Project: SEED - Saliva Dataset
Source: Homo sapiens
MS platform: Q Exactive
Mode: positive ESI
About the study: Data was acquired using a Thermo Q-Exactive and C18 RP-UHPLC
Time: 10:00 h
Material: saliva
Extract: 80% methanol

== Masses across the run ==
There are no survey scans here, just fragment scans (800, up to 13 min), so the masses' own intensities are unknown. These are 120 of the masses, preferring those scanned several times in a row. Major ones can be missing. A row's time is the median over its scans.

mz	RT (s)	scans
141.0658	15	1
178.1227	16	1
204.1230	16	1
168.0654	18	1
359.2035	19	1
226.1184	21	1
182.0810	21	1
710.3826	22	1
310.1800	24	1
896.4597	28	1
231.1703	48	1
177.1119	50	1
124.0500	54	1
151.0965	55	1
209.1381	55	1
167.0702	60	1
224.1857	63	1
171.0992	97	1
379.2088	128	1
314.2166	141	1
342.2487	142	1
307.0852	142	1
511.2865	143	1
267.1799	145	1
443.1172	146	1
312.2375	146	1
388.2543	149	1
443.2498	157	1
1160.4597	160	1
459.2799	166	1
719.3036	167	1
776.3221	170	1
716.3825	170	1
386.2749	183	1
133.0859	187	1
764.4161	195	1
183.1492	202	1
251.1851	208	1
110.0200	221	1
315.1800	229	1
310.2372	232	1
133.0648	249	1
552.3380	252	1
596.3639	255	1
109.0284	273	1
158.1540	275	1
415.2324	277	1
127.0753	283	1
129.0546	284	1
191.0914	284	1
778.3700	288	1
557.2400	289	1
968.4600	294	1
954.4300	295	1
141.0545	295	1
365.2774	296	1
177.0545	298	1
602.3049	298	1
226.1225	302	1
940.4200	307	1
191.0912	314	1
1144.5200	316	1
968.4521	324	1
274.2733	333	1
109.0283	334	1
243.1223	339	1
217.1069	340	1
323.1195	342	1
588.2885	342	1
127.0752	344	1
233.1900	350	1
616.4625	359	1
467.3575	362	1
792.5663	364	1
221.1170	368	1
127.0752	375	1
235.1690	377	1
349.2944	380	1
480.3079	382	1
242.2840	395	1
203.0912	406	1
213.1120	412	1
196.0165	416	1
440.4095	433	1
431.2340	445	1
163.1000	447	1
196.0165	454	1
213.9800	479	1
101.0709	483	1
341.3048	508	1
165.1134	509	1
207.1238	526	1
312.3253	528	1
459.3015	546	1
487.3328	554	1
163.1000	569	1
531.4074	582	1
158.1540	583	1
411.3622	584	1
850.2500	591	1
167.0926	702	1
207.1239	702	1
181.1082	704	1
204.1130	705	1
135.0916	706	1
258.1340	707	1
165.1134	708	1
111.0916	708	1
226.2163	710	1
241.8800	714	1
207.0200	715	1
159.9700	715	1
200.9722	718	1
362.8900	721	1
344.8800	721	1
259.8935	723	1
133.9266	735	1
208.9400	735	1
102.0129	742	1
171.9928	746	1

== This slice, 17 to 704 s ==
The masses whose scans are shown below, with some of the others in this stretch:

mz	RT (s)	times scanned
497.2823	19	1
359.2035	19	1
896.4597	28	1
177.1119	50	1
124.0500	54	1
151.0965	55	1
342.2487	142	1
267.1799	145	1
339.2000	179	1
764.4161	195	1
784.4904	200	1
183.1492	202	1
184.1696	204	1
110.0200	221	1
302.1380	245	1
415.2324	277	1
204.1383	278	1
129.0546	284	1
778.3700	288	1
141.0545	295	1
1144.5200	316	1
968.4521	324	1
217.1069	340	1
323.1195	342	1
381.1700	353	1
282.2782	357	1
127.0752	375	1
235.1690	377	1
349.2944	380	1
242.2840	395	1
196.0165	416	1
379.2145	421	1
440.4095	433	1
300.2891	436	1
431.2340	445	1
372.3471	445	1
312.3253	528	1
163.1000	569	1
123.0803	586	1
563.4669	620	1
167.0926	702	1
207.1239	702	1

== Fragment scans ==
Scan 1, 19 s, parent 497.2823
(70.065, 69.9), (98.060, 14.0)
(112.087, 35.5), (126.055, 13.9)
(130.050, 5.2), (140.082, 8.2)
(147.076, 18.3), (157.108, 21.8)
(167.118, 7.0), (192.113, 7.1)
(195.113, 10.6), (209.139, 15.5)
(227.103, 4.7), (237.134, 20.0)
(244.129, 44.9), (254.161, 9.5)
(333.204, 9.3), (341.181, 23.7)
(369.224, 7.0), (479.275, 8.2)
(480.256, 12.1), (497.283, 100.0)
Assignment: Likely formula C21H36N8O6 ([M+H]+, ion C21H37N8O6+). Confidence 1.00.
Peak assignments:
- 70.065 C4H8N+
- 98.060 C5H8NO+
- 112.087 C5H10N3+
- 126.055 C6H8NO2+
- 130.050 C5H8NO3+
- 140.082 C6H10N3O+
- 147.076 C5H11N2O3+
- 157.108 C6H13N4O+
- 167.118 C9H15N2O+
- 192.113 C10H14N3O+
- 195.113 C10H15N2O2+
- 209.139 C10H17N4O+
- 227.103 C10H15N2O4+
- 237.134 C11H17N4O2+
- 244.129 C10H18N3O4+
- 333.204 C16H25N6O2+ (loss of C5H12N2O4)
- 341.181 C15H25N4O5+ (loss of C6H12N4O)
- 369.224 C16H29N6O4+ (loss of C5H8N2O2)
- 479.275 C21H35N8O5+ (loss of H2O)
- 480.256 C21H34N7O6+ (loss of NH3)
- 497.283 C21H37N8O6+ (precursor)

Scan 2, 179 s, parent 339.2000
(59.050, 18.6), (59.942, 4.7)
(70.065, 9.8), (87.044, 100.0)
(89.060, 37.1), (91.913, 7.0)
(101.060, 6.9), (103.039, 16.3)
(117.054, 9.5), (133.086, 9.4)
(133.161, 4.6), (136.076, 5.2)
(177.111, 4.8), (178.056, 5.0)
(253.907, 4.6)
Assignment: Likely formula C15H30O8 ([M+H]+, ion C15H31O8+). Confidence 0.91.
Peak assignments:
- 59.050 C3H7O+
- 87.044 C4H7O2+
- 89.060 C4H9O2+
- 101.060 C5H9O2+
- 103.039 C4H7O3+
- 117.054 C5H9O3+
- 133.086 C6H13O3+
- 177.111 C8H17O4+ (loss of C7H14O4)
Ranked candidates for C15H30O8 [M+H]+:
- COCCOCCOCCOCCOCCOCCC(=O)OC 0.10
- CCOC(=O)COCCOCCOCCOCCOCCOC 0.04
- not listed 0.86

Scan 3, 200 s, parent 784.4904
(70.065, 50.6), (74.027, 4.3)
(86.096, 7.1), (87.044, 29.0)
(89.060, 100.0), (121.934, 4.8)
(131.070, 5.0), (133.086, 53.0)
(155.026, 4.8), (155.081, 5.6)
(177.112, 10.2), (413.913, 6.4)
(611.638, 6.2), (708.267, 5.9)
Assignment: Composition C34H74NO18+; not identified further. Confidence 0.98. Likely class: Organooxygen compounds.
Peak assignments:
- 87.044 C4H7O2+
- 89.060 C4H9O2+
- 131.070 C6H11O3+
- 133.086 C6H13O3+
- 177.112 C8H17O4+

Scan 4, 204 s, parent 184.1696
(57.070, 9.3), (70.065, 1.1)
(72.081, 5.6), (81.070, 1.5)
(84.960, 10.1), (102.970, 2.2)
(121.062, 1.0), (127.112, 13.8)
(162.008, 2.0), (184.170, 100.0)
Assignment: Composition C11H22NO+; not identified further. Confidence 0.99.
Peak assignments:
- 57.070 C4H9+ (loss of C7H13NO)
- 70.065 C4H8N+ (loss of C7H14O)
- 72.081 C4H10N+ (loss of C7H12O)
- 81.070 C6H9+ (loss of C5H13NO)
- 127.112 C8H15O+ (loss of C3H7N)
- 184.170 C11H22NO+ (precursor)

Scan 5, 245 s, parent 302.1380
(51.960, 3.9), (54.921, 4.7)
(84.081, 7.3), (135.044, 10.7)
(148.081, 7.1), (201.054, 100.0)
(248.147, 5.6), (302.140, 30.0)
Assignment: Composition C17H20NO4+; not identified further. Confidence 1.00.
Peak assignments:
- 84.081 C5H10N+
- 135.044 C8H7O2+ (loss of C9H13NO2)
- 201.054 C12H9O3+ (loss of C5H11NO)
- 302.140 C17H20NO4+ (precursor)

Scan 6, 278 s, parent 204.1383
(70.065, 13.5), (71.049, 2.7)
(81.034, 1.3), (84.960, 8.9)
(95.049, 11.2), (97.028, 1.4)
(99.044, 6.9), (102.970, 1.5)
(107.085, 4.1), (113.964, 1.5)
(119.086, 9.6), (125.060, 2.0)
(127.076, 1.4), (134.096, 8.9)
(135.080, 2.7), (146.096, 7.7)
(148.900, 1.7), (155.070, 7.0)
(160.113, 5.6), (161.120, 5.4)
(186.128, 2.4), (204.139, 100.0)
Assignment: Best ion formula, uncertain: C13H18NO+. Confidence 0.77.
Peak assignments:
- 70.065 C4H8N+ (loss of C9H10O)
- 71.049 C4H7O+ (loss of C9H11N)
- 81.034 C5H5O+ (loss of C8H13N)
- 95.049 C6H7O+ (loss of C7H11N)
- 107.085 C8H11+ (loss of C5H7NO)
- 119.086 C9H11+ (loss of C4H7NO)
- 134.096 C9H12N+ (loss of C4H6O)
- 135.080 C9H11O+ (loss of C4H7N)
- 146.096 C10H12N+ (loss of C3H6O)
- 160.113 C11H14N+ (loss of C2H4O)
- 161.120 C11H15N+•
- 186.128 C13H16N+ (loss of H2O)
- 204.139 C13H18NO+ (precursor)

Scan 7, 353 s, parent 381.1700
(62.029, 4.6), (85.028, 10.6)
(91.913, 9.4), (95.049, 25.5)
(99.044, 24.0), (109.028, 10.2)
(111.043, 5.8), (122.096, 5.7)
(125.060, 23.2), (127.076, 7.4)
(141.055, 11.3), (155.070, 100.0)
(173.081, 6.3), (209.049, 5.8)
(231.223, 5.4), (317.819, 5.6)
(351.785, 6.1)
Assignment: Formula only (level 4): C23H24O5, [M+H]+.
Peak assignments:
- 85.028 C4H5O2+
- 95.049 C6H7O+
- 99.044 C5H7O2+
- 109.028 C6H5O2+
- 111.043 C6H7O2+
- 125.060 C7H9O2+
- 127.076 C7H11O2+
- 141.055 C7H9O3+
- 155.070 C8H11O3+
- 173.081 C8H13O4+

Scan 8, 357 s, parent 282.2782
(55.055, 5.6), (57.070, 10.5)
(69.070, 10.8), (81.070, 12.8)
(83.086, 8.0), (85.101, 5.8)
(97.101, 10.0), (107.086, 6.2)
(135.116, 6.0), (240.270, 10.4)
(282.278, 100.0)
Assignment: Composition C18H36NO+; not identified further. Confidence 1.00.
Peak assignments:
- 55.055 C4H7+
- 57.070 C4H9+
- 69.070 C5H9+
- 81.070 C6H9+
- 83.086 C6H11+ (loss of C12H25NO)
- 85.101 C6H13+ (loss of C12H23NO)
- 97.101 C7H13+ (loss of C11H23NO)
- 107.086 C8H11+
- 135.116 C10H15+
- 240.270 C16H34N+ (loss of C2H2O)
- 282.278 C18H36NO+ (precursor)
Ranked candidates:
- CCCCCCC=CCCCCCCCCNC(C)=O as [M+H]+ (in silico) 0.08
- N-[(2S,3R)-3-hydroxyhexadecan-2-yl]acetamide, CCCCCCCCCCCCCC(O)C(C)NC(C)=O as [M+H-H2O]+ 0.04
- not listed 0.88

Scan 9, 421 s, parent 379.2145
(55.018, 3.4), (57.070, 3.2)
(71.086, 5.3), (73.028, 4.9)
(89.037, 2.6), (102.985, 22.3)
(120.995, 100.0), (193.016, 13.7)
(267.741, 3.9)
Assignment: Likely formula C18H34O6S ([M+H]+, ion C18H35O6S+). Confidence 0.91. Likely class: Carboxylic acids and derivatives.
Peak assignments:
- 71.086 C5H11+
- 73.028 C3H5O2+
- 102.985 C3H3O2S+
- 120.995 C3H5O3S+
- 193.016 C6H9O5S+ (loss of C12H26O)
Ranked candidates for C18H34O6S [M+H]+:
- CCCCCCCCCCCCOC(=O)CCS(=O)(=O)CCC(=O)O (in silico) 0.22
- not listed 0.78

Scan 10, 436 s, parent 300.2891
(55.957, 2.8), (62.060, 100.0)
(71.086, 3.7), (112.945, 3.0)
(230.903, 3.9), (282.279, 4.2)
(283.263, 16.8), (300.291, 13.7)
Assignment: Level 3: NAE 16:0 | C18H37NO2 | [M+H]+.
Peak assignments:
- 62.060 C2H8NO+
- 282.279 C18H36NO+ (loss of H2O)
- 283.263 C18H35O2+ (loss of NH3)
- 300.291 C18H38NO2+ (precursor)

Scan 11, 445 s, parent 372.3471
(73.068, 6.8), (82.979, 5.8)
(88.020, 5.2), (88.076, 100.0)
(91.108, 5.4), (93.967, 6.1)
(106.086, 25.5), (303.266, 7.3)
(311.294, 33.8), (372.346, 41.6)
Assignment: Likely formula C22H45NO3 ([M+H]+, ion C22H46NO3+). Confidence 0.98.
Peak assignments:
- 88.076 C4H10NO+
- 106.086 C4H12NO2+
- 311.294 C20H39O2+ (loss of C2H7NO)
- 372.346 C22H46NO3+ (precursor)
Ranked candidates for C22H45NO3 [M+H]+:
- N,N-bis(2-hydroxyethyl)octadecanamide, CCCCCCCCCCCCCCCCCC(=O)N(CCO)CCO 0.28
- 2-(2-hydroxyethylamino)ethyl octadecanoate, CCCCCCCCCCCCCCCCCC(=O)OCCNCCO 0.24
- not listed 0.48

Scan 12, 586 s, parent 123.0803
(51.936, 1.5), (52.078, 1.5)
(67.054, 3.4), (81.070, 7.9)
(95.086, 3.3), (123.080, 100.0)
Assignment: Likely formula C8H10O ([M+H]+, ion C8H11O+). Confidence 0.95.
Peak assignments:
- 67.054 C5H7+ (loss of C3H4O)
- 81.070 C6H9+ (loss of C2H2O)
- 95.086 C7H11+ (loss of CO)
- 123.080 C8H11O+ (precursor)

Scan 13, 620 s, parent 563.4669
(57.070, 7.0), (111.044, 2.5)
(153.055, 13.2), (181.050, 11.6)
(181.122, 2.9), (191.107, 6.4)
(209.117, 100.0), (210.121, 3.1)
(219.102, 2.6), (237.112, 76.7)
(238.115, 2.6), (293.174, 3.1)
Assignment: Composition C35H63O5+; not identified further. Confidence 0.98.
Peak assignments:
- 57.070 C4H9+
- 153.055 C8H9O3+
- 181.050 C9H9O4+
- 191.107 C12H15O2+
- 209.117 C12H17O3+
- 237.112 C13H17O4+

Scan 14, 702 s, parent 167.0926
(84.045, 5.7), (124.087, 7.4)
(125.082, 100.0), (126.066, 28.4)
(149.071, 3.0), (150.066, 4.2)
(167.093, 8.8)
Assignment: Composition C7H11N4O+; not identified further. Confidence 0.98.
Peak assignments:
- 84.045 C4H6NO+ (loss of C3H5N3)
- 124.087 C6H10N3+ (loss of HNCO)
- 125.082 C5H9N4+ (loss of C2H2O)
- 126.066 C5H8N3O+ (loss of C2H3N)
- 150.066 C7H8N3O+ (loss of NH3)
- 167.093 C7H11N4O+ (precursor)

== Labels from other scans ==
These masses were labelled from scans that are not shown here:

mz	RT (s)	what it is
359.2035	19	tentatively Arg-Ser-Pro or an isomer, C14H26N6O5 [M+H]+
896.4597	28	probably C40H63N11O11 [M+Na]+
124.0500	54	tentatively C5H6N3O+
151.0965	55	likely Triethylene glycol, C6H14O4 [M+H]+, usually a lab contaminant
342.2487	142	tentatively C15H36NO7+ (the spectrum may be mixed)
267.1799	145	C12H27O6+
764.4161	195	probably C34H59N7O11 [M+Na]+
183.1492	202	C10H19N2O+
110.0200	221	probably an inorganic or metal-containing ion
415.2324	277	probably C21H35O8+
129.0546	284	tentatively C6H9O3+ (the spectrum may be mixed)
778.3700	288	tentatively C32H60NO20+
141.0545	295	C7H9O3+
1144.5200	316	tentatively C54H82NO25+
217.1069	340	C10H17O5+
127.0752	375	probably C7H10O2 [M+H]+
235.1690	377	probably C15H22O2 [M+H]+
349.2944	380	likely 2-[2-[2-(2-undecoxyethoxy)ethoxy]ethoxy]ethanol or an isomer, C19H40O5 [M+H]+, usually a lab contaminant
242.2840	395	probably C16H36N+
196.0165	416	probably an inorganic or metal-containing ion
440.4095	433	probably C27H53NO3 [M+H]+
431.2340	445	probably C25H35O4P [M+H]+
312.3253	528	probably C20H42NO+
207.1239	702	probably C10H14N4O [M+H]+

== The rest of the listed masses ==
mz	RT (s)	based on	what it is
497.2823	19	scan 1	probably C21H36N8O6 [M+H]+
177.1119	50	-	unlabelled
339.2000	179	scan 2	probably C15H30O8 [M+H]+
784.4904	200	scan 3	C34H74NO18+
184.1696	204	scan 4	C11H22NO+
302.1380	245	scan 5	C17H20NO4+
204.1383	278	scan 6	tentatively C13H18NO+
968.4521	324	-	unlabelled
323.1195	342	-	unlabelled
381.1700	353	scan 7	probably C23H24O5 [M+H]+
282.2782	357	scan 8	C18H36NO+
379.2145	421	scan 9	probably C18H34O6S [M+H]+
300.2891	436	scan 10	NAE 16:0, C18H37NO2 [M+H]+
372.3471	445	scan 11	probably C22H45NO3 [M+H]+
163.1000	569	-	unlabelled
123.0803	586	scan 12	probably C8H10O [M+H]+
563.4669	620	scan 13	C35H63O5+
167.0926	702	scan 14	C7H11N4O+